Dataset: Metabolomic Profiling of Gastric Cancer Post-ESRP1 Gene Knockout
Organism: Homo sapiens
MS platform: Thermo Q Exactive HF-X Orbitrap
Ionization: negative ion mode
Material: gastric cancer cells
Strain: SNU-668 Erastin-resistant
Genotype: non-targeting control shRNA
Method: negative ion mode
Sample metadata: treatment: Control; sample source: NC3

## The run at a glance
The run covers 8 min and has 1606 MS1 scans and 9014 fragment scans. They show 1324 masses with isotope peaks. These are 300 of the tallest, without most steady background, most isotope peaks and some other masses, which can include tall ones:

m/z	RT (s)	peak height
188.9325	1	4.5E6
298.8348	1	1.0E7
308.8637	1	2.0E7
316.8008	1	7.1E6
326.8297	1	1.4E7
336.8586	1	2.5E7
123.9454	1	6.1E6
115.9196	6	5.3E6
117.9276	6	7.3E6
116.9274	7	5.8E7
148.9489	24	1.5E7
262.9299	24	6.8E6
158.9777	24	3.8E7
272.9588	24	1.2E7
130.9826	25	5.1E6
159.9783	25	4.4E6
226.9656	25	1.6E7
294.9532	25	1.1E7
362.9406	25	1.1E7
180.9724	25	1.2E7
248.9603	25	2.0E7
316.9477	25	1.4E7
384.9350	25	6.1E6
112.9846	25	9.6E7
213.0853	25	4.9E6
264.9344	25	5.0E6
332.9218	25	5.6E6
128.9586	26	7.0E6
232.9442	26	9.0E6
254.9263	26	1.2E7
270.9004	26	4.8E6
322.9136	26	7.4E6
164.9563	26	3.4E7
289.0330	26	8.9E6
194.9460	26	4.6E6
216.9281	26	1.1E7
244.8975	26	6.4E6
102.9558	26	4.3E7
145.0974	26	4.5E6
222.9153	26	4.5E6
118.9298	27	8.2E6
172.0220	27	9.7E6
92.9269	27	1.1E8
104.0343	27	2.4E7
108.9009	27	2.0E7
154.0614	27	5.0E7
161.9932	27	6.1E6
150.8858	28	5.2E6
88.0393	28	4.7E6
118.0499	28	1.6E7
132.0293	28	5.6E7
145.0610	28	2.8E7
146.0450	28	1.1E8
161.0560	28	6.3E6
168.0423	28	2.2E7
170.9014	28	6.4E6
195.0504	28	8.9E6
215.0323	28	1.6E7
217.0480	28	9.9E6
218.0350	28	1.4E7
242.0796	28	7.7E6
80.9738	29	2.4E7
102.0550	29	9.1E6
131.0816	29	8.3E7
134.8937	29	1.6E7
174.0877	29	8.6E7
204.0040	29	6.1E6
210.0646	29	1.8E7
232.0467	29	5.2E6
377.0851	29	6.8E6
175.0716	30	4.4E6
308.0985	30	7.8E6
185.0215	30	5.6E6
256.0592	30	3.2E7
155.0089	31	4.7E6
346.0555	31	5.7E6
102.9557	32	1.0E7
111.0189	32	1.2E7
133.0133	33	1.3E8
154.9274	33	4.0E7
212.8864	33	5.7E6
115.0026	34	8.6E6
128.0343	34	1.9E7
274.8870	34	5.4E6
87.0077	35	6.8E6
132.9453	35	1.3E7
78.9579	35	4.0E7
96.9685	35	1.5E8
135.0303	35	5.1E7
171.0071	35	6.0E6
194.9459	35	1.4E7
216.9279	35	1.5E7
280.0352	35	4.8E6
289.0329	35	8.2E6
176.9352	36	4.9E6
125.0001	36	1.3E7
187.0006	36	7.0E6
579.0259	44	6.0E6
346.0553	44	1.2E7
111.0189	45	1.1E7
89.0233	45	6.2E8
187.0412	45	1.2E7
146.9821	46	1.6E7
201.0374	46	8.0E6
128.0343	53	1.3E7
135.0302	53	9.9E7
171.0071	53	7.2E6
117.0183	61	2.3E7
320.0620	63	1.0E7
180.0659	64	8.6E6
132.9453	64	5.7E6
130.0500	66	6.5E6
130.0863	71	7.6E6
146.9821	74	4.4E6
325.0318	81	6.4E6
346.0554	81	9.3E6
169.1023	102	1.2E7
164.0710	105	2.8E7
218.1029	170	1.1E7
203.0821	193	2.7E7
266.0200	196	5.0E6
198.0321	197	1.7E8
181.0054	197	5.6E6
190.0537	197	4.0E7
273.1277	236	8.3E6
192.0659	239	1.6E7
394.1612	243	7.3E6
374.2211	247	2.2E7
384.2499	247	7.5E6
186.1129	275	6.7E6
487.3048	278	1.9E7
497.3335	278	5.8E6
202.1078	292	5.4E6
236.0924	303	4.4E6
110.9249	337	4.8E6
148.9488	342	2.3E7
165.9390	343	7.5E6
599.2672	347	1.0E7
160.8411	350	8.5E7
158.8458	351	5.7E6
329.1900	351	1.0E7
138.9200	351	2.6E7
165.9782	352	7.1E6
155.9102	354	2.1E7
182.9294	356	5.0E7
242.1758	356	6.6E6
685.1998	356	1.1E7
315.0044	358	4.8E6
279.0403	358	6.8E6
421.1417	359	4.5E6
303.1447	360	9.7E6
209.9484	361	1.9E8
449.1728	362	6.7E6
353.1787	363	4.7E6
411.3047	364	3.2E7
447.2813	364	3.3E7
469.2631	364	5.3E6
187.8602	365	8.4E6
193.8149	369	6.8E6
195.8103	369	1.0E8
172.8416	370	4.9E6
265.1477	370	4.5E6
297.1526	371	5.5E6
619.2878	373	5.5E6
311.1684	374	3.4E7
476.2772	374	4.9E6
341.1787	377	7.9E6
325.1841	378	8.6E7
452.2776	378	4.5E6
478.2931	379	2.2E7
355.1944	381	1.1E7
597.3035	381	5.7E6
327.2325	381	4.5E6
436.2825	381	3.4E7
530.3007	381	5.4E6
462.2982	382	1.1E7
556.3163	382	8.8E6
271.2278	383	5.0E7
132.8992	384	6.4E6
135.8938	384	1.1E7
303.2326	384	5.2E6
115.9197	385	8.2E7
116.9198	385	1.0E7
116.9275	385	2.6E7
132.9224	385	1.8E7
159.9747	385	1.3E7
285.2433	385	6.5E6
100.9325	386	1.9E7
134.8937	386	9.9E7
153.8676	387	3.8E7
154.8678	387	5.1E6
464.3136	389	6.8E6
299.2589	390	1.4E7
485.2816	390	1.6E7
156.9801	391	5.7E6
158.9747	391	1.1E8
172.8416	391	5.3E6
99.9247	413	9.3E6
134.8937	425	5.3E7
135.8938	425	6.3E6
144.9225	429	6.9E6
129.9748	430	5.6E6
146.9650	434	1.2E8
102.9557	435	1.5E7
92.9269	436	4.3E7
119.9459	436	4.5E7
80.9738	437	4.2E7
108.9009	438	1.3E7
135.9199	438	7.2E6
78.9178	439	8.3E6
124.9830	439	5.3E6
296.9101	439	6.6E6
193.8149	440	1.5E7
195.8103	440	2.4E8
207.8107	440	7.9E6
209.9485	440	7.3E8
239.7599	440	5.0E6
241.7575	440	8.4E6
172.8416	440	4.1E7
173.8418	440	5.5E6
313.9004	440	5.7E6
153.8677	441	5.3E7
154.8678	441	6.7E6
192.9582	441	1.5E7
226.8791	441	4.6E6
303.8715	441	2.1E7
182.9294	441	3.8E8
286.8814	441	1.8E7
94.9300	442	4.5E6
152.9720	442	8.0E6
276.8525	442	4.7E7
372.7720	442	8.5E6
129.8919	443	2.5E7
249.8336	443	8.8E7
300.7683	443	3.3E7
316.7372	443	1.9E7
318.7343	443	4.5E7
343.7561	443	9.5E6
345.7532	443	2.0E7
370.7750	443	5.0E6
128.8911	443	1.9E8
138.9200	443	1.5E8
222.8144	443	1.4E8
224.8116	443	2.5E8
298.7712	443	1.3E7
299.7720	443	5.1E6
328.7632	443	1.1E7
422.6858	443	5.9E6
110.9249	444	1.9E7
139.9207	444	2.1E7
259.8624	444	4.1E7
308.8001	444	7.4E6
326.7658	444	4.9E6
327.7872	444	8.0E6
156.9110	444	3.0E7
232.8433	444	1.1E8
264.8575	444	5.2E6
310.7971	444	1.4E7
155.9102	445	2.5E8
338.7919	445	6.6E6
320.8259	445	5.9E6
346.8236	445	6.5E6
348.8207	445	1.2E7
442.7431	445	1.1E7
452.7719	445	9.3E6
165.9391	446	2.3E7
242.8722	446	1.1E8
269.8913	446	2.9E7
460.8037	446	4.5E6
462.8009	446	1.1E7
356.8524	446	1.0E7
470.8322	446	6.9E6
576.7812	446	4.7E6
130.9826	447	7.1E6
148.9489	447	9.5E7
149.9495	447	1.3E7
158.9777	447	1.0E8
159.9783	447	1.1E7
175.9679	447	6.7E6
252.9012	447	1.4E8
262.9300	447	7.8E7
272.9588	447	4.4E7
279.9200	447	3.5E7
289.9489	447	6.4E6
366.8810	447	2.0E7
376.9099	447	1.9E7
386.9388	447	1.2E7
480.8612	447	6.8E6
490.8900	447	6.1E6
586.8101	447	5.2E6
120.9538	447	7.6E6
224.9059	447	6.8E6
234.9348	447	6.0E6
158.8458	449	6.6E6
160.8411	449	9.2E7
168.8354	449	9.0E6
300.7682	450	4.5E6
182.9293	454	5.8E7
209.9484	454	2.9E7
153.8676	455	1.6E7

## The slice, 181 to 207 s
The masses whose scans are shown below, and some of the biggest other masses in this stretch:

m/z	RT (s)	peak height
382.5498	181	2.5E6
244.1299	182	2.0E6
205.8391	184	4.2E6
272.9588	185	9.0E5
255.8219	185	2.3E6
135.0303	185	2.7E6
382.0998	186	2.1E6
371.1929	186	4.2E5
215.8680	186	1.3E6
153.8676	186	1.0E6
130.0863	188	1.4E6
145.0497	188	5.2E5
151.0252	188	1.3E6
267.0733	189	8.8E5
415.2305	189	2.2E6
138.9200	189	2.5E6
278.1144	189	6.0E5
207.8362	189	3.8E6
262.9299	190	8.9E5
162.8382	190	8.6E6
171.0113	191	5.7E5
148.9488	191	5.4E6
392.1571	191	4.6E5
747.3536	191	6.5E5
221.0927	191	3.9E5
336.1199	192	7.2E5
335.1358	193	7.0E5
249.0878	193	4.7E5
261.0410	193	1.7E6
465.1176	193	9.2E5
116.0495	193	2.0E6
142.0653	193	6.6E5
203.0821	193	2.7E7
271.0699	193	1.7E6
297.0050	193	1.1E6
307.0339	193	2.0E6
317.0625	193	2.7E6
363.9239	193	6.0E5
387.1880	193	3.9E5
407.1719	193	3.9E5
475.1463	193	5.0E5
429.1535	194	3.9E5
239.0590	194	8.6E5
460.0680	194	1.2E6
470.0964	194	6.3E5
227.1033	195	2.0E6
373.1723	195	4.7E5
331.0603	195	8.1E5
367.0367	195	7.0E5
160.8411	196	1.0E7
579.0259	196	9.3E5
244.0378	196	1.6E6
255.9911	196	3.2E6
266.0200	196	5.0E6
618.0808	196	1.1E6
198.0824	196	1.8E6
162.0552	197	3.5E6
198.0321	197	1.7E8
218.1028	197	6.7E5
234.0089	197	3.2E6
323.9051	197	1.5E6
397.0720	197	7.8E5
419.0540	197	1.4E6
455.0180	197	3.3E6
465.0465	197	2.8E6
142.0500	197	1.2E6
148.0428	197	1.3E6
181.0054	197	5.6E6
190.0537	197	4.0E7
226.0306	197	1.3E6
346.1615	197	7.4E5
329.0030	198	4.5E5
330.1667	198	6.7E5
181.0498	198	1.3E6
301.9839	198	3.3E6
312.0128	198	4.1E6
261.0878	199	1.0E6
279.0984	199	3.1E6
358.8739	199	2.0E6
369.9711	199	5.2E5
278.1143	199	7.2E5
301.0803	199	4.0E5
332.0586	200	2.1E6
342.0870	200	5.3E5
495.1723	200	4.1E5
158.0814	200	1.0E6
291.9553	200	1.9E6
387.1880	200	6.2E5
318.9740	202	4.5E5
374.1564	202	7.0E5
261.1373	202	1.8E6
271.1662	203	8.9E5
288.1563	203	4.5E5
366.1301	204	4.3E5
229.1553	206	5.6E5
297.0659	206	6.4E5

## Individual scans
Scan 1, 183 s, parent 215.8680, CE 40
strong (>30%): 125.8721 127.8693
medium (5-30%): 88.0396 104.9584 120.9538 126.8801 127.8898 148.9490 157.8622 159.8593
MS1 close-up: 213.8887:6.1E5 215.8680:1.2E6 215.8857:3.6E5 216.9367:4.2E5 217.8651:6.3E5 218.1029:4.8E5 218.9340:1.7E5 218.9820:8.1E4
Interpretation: Reads as inorganic or metal-containing ion.

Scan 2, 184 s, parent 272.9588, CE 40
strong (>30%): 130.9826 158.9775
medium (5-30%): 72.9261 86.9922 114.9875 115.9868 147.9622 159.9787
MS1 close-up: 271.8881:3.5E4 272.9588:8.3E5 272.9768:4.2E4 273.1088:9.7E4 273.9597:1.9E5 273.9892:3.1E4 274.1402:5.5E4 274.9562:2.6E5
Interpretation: Reads as inorganic or metal-containing ion.

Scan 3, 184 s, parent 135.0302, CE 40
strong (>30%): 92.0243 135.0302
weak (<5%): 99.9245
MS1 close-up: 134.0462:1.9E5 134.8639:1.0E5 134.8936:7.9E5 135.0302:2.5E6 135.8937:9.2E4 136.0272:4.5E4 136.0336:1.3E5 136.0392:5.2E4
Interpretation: The ion is C5H3N4O-.

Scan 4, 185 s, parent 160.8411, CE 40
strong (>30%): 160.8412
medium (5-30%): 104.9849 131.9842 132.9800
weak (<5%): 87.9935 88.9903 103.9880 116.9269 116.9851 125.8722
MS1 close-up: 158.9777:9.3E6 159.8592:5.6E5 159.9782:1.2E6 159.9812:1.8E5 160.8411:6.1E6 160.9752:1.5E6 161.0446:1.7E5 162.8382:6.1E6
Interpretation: Reads as inorganic or metal-containing ion.

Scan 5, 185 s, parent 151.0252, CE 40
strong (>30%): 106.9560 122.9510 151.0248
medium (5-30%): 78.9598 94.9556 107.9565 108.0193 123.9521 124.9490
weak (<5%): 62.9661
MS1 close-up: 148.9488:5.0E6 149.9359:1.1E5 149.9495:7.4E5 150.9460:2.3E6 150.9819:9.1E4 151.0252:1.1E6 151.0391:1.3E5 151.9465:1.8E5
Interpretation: Reads as inorganic or metal-containing ion. The spectrum may be mixed.

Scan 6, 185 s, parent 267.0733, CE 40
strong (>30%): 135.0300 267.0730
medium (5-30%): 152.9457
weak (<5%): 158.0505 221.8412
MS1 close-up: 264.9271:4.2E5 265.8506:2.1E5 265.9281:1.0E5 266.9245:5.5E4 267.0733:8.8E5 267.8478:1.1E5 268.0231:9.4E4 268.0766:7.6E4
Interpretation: Likely formula C10H12N4O5 ([M-H]-, ion C10H11N4O5-).
Candidates for C10H12N4O5 [M-H]-, with the chance of each: Inosine, O=c1nc[nH]c2c1ncn2C1OC(CO)C(O)C1O 0.38; Allopurinol riboside, OCC1OC(n2ncc3c(O)ncnc32)C(O)C1O 0.13; O=c1c2[nH]cnc2ncn1C1OC(CO)C(O)C1O 0.03; not listed 0.46

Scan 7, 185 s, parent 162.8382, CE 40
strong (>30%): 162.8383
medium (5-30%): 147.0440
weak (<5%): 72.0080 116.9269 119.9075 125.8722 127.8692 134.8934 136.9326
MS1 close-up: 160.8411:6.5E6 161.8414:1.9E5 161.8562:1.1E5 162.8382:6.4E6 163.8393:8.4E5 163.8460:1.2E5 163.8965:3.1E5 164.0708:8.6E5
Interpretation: Reads as inorganic or metal-containing ion.

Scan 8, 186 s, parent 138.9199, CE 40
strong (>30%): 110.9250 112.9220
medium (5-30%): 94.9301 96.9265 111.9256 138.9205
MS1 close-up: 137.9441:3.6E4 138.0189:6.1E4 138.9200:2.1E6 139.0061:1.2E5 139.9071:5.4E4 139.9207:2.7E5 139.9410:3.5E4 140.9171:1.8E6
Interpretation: Reads as inorganic or metal-containing ion.

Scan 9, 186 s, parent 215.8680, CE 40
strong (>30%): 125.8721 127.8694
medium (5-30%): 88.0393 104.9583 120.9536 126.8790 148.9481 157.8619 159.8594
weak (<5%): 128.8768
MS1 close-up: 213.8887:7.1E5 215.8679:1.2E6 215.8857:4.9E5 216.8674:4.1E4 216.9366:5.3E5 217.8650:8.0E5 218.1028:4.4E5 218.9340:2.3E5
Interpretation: Reads as inorganic or metal-containing ion.

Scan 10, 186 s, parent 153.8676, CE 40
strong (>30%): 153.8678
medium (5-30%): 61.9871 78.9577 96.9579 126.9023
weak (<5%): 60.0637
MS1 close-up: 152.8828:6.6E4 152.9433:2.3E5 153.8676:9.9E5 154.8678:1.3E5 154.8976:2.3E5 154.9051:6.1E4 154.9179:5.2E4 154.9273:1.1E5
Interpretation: Reads as inorganic or metal-containing ion.

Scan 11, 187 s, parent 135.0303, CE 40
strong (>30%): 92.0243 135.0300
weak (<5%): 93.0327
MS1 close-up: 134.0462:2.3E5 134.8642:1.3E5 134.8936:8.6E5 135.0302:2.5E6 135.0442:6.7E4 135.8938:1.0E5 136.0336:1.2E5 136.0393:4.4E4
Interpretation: The ion is C5H3N4O-. Class: Imidazopyrimidines. This scan alone may not settle the call.

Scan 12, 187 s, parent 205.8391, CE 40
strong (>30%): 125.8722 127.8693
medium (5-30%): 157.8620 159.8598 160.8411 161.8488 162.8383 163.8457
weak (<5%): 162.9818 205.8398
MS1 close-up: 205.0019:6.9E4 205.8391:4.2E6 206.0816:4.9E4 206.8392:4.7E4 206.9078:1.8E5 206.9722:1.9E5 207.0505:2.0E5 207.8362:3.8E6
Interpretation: Reads as inorganic or metal-containing ion.

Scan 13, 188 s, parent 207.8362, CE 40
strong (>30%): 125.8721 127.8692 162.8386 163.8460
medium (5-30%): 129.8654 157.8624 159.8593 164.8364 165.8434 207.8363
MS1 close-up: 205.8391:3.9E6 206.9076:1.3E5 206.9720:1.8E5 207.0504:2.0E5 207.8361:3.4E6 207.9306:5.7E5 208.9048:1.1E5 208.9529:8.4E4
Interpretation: Reads as inorganic or metal-containing ion.

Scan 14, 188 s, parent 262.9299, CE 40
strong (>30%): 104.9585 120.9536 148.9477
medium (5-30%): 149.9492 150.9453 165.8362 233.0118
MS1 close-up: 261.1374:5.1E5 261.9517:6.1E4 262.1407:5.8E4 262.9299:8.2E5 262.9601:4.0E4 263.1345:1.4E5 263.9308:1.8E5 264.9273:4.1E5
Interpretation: Reads as inorganic or metal-containing ion.

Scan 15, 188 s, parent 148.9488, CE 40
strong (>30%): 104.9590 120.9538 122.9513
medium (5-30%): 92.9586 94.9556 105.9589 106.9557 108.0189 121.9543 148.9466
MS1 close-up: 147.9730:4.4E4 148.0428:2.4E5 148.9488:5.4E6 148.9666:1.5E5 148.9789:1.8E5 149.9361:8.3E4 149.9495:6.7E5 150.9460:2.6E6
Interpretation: Reads as inorganic or metal-containing ion.

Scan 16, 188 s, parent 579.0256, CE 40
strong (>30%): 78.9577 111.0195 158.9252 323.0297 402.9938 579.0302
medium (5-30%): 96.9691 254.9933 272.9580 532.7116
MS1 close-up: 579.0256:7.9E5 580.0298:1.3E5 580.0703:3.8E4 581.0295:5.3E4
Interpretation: Peaks explained: 402.9938 C9H13N2O12P2-, 111.0195 C4H3N2O2-, 78.9577 O3P-. Likely Uridine 5'-diphosphoglucuronic acid, O=C(O)C1OC(OP(=O)(O)OP(=O)(O)OCC2OC(n3ccc(=O)[nH]c3=O)C(O)C2O)C(O)C(O)C1O or a close isomer (C15H22N2O18P2, [M-H]-).

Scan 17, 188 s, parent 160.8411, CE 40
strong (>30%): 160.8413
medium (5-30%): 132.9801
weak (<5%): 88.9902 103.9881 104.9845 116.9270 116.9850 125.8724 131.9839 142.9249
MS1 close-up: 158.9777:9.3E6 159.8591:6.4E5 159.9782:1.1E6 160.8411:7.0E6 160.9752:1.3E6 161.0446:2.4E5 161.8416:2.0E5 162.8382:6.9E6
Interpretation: Reads as inorganic or metal-containing ion.

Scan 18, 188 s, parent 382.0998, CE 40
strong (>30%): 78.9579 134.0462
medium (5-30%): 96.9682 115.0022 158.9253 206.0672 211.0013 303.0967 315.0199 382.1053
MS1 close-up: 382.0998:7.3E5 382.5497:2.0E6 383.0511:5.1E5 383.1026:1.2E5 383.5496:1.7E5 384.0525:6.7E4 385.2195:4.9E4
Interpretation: Assigned ions: 206.0672 C8H8N5O2-, 134.0462 C5H4N5-, 115.0022 C4H3O4-. Tentatively S-N6-succinyladenosine, O=C(O)CC(Nc1ncnc2c1ncn2C1OC(CO)C(O)C1O)C(=O)O (C14H17N5O8, [M-H]-). The spectrum may be mixed.
Candidates for C14H17N5O8 [M-H]-, with the chance of each: S-N6-succinyladenosine, O=C(O)CC(Nc1ncnc2c1ncn2C1OC(CO)C(O)C1O)C(=O)O 0.67; not listed 0.33

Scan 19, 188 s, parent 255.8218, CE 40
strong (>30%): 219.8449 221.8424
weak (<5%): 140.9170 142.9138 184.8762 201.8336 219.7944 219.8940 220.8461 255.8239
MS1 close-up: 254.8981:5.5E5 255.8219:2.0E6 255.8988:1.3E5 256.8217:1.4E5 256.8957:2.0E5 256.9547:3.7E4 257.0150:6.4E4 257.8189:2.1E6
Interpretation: Reads as inorganic or metal-containing ion.

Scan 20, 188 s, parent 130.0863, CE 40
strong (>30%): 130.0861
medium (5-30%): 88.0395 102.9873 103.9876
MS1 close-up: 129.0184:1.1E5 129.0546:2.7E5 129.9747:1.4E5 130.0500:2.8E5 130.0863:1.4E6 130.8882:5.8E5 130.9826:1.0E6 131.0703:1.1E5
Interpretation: Tentative composition C6H12NO2-.

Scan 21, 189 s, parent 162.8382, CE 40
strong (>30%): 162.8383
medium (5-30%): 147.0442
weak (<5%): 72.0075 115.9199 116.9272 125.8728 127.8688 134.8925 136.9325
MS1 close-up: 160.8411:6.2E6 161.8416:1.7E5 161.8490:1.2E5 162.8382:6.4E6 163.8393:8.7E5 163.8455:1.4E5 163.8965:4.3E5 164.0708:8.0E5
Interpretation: Reads as inorganic or metal-containing ion.

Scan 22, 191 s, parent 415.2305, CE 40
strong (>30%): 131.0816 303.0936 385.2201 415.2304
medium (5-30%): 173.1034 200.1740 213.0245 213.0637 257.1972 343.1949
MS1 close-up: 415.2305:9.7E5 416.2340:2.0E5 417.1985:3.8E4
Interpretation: Peaks explained: 173.1034 C6H13N4O2-, 131.0816 C5H11N2O2-. Likely formula C17H32N6O6 ([M-H]-, ion C17H31N6O6-). Class: Polypeptides.

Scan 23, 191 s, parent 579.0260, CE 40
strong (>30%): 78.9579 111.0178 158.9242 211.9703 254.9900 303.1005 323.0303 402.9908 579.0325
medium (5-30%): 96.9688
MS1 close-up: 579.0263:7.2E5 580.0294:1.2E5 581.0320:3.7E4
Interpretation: C15H22N2O18P2, seen as [M-H]-. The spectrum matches Uridine 5'-diphosphoglucuronic acid, O=C(O)C1OC(OP(=O)(O)OP(=O)(O)OCC2OC(n3ccc(O)nc3=O)C(O)C2O)C(O)C(O)C1O (MSI level 2). Stereochemistry is not determined. Class: Nucleosides, nucleotides, and analogues > Pyrimidine nucleotides.

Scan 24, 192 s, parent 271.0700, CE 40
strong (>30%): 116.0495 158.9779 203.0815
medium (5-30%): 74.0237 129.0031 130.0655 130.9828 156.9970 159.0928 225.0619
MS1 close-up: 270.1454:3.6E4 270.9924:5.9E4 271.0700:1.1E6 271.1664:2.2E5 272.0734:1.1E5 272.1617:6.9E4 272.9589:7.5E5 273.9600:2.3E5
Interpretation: The ion is C12H12N2NaO4-. This ion alone may not settle the call.

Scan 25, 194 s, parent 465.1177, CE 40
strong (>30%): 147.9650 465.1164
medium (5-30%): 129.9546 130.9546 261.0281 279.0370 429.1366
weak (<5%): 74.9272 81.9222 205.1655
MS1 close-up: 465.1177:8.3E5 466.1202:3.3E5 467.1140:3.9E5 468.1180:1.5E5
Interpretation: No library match. Ranked ion formulas (unconfirmed): C21H26ClN4O2S2-, score 0.24.

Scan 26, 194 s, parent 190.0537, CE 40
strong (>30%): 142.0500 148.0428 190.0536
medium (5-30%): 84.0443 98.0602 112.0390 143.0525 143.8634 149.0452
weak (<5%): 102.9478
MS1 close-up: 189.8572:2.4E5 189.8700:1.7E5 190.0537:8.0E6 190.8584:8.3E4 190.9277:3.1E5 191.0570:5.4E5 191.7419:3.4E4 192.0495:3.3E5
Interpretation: Neutral losses: C2H2O (ketene) to 148.0428, CH4S (methanethiol) to 142.0500. C7H13NO3S, seen as [M-H]-. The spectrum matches N-acetyl-dl-methionine, CSCCC(NC(C)=O)C(=O)O (MSI level 2). Stereochemistry is not determined. Belongs to Carboxylic acids and derivatives.

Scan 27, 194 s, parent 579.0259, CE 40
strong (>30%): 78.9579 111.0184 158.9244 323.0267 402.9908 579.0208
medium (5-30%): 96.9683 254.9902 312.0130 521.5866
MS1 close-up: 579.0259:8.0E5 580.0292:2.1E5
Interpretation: Uridine 5'-diphosphoglucuronic acid, C15H22N2O18P2, [M-H]-, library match (level 2). SMILES O=C(O)C1OC(OP(=O)(O)OP(=O)(O)OCC2OC(n3ccc(O)nc3=O)C(O)C2O)C(O)C(O)C1O Regioisomers cannot be ruled out by MS2. Class: Nucleosides, nucleotides, and analogues / Pyrimidine nucleotides.

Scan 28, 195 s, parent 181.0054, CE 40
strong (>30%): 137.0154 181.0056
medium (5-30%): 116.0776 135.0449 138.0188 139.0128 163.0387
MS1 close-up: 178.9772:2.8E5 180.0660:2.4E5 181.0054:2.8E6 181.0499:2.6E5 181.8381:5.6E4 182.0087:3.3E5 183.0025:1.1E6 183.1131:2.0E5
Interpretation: Tentative composition C9H6ClO2-. Possibly formed in the source.

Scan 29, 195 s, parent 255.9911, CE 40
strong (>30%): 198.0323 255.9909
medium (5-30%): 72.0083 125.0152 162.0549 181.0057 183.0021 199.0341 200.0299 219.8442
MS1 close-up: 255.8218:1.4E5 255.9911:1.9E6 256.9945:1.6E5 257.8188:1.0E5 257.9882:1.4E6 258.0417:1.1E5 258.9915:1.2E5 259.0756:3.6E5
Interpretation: Tentative composition C9H9Cl2NNaO2-. This ion alone may not settle the call.

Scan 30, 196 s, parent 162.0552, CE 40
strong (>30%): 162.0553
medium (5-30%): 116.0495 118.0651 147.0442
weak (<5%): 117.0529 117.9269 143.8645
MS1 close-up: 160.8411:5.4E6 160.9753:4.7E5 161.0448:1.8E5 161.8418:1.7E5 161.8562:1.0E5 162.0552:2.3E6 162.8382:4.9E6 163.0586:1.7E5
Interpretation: The ion is C9H8NO2-. Possibly formed in the source.

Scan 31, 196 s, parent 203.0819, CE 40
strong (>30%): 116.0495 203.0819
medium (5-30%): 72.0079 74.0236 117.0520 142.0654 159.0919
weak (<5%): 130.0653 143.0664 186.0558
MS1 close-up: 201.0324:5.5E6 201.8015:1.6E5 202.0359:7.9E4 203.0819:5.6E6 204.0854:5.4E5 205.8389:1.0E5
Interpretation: Losses: CO2 (carbon dioxide) to 159.0919. Diagnostic: 74.0236 glycinate. Neutral formula C11H12N2O2 ([M-H]-); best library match Tryptophan, SMILES NC(Cc1c[nH]c2ccccc12)C(=O)O. (Indoles and derivatives)

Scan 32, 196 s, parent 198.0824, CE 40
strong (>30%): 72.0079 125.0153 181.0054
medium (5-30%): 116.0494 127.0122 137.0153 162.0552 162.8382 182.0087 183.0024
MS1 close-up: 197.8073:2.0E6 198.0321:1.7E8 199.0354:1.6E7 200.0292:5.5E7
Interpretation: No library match. Formula: undetermined. The spectrum may be mixed.

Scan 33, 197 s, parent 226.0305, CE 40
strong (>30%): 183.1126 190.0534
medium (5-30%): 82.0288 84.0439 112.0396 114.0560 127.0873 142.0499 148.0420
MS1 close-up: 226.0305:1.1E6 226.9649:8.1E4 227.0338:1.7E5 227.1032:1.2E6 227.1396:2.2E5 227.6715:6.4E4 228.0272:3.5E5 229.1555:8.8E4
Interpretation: Comes out with scan 26, and together they fit one molecule, C7H13NO3S, as [M-H]- there and [M+Cl]- here. N-acetyl-dl-methionine, CSCCC(NC(C)=O)C(=O)O; C7H13NO3S, [M+Cl]-. No standard was run. Class: Carboxylic acids and derivatives.
Candidates for C7H13NO3S [M+Cl]-, with the chance of each: N-acetyl-dl-methionine, CSCCC(NC(C)=O)C(=O)O 0.98; not listed 0.02

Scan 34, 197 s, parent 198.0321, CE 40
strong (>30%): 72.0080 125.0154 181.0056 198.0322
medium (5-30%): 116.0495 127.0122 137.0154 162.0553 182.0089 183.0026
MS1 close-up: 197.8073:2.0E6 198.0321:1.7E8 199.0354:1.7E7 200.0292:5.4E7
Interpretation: Peaks explained: 181.0056 C9H6ClO2-, 125.0154 C7H6Cl-, 72.0080 C2H2NO2-. The ion is C9H9ClNO2-. Class: Carboxylic acids and derivatives.

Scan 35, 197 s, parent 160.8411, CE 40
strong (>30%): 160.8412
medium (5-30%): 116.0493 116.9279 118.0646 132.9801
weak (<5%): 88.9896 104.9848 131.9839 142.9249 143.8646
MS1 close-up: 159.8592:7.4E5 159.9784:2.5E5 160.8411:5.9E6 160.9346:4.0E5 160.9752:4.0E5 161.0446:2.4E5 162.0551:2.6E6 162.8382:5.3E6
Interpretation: Reads as inorganic or metal-containing ion.

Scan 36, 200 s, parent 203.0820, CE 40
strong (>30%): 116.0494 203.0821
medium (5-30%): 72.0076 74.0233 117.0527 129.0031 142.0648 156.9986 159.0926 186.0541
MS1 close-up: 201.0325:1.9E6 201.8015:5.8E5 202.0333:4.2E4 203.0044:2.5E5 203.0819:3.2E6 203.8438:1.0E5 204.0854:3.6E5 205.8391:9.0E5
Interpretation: [M-H]- of Tryptophan (C11H12N2O2); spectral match. NC(Cc1c[nH]c2ccccc12)C(=O)O. Class: Indoles and derivatives.

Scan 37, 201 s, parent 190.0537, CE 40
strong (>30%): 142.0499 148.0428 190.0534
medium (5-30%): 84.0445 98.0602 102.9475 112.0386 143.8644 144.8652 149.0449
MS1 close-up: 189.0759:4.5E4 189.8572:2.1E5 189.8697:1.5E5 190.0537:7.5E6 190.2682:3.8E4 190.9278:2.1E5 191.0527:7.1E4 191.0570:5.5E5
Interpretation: [M-H]-, C7H13NO3S, CSCCC(NC(C)=O)C(=O)O, N-acetyl-dl-methionine [level 2] Regioisomers cannot be ruled out by MS2.

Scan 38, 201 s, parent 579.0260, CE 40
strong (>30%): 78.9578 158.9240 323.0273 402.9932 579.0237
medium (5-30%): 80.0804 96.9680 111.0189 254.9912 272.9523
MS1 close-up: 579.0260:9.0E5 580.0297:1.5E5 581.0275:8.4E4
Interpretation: C15H22N2O18P2, seen as [M-H]-. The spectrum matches Uridine 5'-diphosphoglucuronic acid, O=C(O)C1OC(OP(=O)(O)OP(=O)(O)OCC2OC(n3ccc(O)nc3=O)C(O)C2O)C(O)C(O)C1O (MSI level 2). Stereochemistry is not determined.

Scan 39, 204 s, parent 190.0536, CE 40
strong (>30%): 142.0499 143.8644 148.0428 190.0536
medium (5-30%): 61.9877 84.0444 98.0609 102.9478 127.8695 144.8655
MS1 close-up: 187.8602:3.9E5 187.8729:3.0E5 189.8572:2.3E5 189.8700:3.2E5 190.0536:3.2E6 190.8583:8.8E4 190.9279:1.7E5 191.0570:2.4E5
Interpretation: Assigned product ions: 148.0428 C5H10NO2S-, 142.0499 C6H8NO3-. The ion is C7H12NO3S-. Class: Carboxylic acids and derivatives.

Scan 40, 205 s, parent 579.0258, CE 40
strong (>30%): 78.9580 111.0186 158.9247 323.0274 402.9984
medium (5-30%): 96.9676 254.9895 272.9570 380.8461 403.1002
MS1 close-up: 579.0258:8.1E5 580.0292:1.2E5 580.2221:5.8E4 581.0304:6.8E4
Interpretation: C15H22N2O18P2, seen as [M-H]-. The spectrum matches Uridine 5'-diphosphoglucuronic acid, O=C(O)C1OC(OP(=O)(O)OP(=O)(O)OCC2OC(n3ccc(O)nc3=O)C(O)C2O)C(O)C(O)C1O (MSI level 2). Isomers are not excluded. Compound class: Nucleosides, nucleotides, and analogues / Pyrimidine nucleotides.

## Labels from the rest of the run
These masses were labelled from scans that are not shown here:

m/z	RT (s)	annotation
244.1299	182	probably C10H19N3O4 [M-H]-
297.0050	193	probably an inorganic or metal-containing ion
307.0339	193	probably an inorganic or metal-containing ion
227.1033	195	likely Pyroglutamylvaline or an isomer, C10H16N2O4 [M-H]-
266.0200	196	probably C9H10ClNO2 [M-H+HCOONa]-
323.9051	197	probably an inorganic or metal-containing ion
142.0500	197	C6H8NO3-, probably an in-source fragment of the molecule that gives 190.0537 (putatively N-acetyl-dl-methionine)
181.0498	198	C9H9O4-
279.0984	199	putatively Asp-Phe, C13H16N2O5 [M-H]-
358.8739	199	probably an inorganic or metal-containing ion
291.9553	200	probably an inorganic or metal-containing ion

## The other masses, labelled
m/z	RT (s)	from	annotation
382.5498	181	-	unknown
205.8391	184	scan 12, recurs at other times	probably an inorganic or metal-containing ion (perhaps background, or a peak's tail)
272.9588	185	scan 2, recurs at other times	probably an inorganic or metal-containing ion (perhaps background, or a peak's tail)
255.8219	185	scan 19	probably an inorganic or metal-containing ion
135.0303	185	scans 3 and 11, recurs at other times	C5H3N4O- (perhaps background, or a peak's tail)
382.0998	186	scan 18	tentatively S-N6-succinyladenosine, C14H17N5O8 [M-H]- (the spectrum may be mixed)
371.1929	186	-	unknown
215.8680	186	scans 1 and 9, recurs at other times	probably an inorganic or metal-containing ion (perhaps background, or a peak's tail)
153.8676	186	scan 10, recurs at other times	probably an inorganic or metal-containing ion (perhaps background, or a peak's tail)
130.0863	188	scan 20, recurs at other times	tentatively C6H12NO2- (perhaps background, or a peak's tail)
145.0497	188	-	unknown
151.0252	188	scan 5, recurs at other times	probably an inorganic or metal-containing ion (perhaps background, or a peak's tail)
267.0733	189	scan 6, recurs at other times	probably C10H12N4O5 [M-H]- (perhaps background, or a peak's tail)
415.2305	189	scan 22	probably C17H32N6O6 [M-H]-
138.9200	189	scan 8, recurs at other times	probably an inorganic or metal-containing ion (perhaps background, or a peak's tail)
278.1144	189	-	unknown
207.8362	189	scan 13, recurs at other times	probably an inorganic or metal-containing ion (perhaps background, or a peak's tail)
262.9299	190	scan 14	probably an inorganic or metal-containing ion
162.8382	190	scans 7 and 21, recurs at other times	probably an inorganic or metal-containing ion (perhaps background, or a peak's tail)
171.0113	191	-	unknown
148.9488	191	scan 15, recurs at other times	probably an inorganic or metal-containing ion (perhaps background, or a peak's tail)
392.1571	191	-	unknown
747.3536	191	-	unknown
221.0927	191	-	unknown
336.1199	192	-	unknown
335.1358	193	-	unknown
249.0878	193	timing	probably [M+HCOO]- of the molecule that gives 203.0821 (putatively Tryptophan)
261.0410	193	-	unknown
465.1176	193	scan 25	unknown
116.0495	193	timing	probably an in-source fragment of the molecule that gives 203.0821 (putatively Tryptophan)
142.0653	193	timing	probably an in-source fragment of the molecule that gives 203.0821 (putatively Tryptophan)
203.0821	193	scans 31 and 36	putatively Tryptophan, C11H12N2O2 [M-H]-
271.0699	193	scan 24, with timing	probably [M-H+HCOONa]- of the molecule that gives 203.0821 (putatively Tryptophan)
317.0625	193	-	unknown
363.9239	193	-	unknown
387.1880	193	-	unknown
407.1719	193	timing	probably [2M-H]- of the molecule that gives 203.0821 (putatively Tryptophan)
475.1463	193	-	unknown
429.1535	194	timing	probably [2M+Na-2H]- of the molecule that gives 203.0821 (putatively Tryptophan)
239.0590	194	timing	probably [M+Cl]- of the molecule that gives 203.0821 (putatively Tryptophan)
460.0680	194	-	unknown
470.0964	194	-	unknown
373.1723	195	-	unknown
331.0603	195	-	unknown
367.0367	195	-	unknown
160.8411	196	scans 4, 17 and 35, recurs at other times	probably an inorganic or metal-containing ion (perhaps background, or a peak's tail)
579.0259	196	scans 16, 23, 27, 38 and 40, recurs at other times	likely Uridine 5'-diphosphoglucuronic acid or an isomer, C15H22N2O18P2 [M-H]- (perhaps background, or a peak's tail)
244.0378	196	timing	probably [M+HCOO]- of the molecule that gives 266.0200 (C9H10ClNO2)
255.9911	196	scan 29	tentatively C9H9Cl2NNaO2-
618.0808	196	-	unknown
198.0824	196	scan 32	unknown
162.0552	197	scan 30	probably C9H8NO2-
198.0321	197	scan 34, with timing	probably [M-H]- of the molecule that gives 266.0200 (C9H10ClNO2)
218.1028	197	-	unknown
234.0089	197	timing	probably [M+Cl]- of the molecule that gives 266.0200 (C9H10ClNO2)
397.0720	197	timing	probably [2M-H]- of the molecule that gives 266.0200 (C9H10ClNO2)
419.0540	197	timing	probably [2M+Na-2H]- of the molecule that gives 266.0200 (C9H10ClNO2)
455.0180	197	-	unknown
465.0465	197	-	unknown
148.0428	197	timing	probably an in-source fragment of the molecule that gives 190.0537 (putatively N-acetyl-dl-methionine)
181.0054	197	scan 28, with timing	C9H6ClO2-, probably an in-source fragment of the molecule that gives 255.9911 (tentatively C9H9Cl2NNaO2-)
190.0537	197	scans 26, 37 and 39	putatively N-acetyl-dl-methionine, C7H13NO3S [M-H]-
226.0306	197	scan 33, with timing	probably [M+Cl]- of the molecule that gives 190.0537 (putatively N-acetyl-dl-methionine)
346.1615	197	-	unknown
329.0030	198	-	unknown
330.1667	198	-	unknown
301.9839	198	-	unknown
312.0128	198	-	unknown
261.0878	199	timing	probably [M-H-H2O]- of the molecule that gives 279.0984 (putatively Asp-Phe)
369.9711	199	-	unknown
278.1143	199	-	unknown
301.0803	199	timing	probably [M+Na-2H]- of the molecule that gives 279.0984 (putatively Asp-Phe)
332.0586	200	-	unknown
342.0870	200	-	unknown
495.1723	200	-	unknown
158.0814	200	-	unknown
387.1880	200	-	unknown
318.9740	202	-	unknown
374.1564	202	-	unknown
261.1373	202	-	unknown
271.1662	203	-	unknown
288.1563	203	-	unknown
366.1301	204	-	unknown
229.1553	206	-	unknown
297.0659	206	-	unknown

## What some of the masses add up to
- At 193 s, 8 masses probably come from one molecule, putatively Tryptophan (C11H12N2O2): 203.0821 [M-H]-, 249.0878 [M+HCOO]-, 239.0590 [M+Cl]-, 271.0699 [M-H+HCOONa]-, 407.1719 [2M-H]-, 429.1535 [2M+Na-2H]-, 116.0495 fragment and 142.0653 fragment.
- At 196 s, 6 masses probably come from one molecule, C9H10ClNO2: 266.0200 [M-H+HCOONa]-, 198.0321 [M-H]-, 244.0378 [M+HCOO]-, 234.0089 [M+Cl]-, 397.0720 [2M-H]- and 419.0540 [2M+Na-2H]-.
- At 197 s, 4 masses probably come from one molecule, putatively N-acetyl-dl-methionine (C7H13NO3S): 190.0537 [M-H]-, 226.0306 [M+Cl]-, 142.0500 fragment and 148.0428 fragment.
- At 199 s, 3 masses probably come from one molecule, putatively Asp-Phe (C13H16N2O5): 279.0984 [M-H]-, 301.0803 [M+Na-2H]- and 261.0878 [M-H-H2O]-.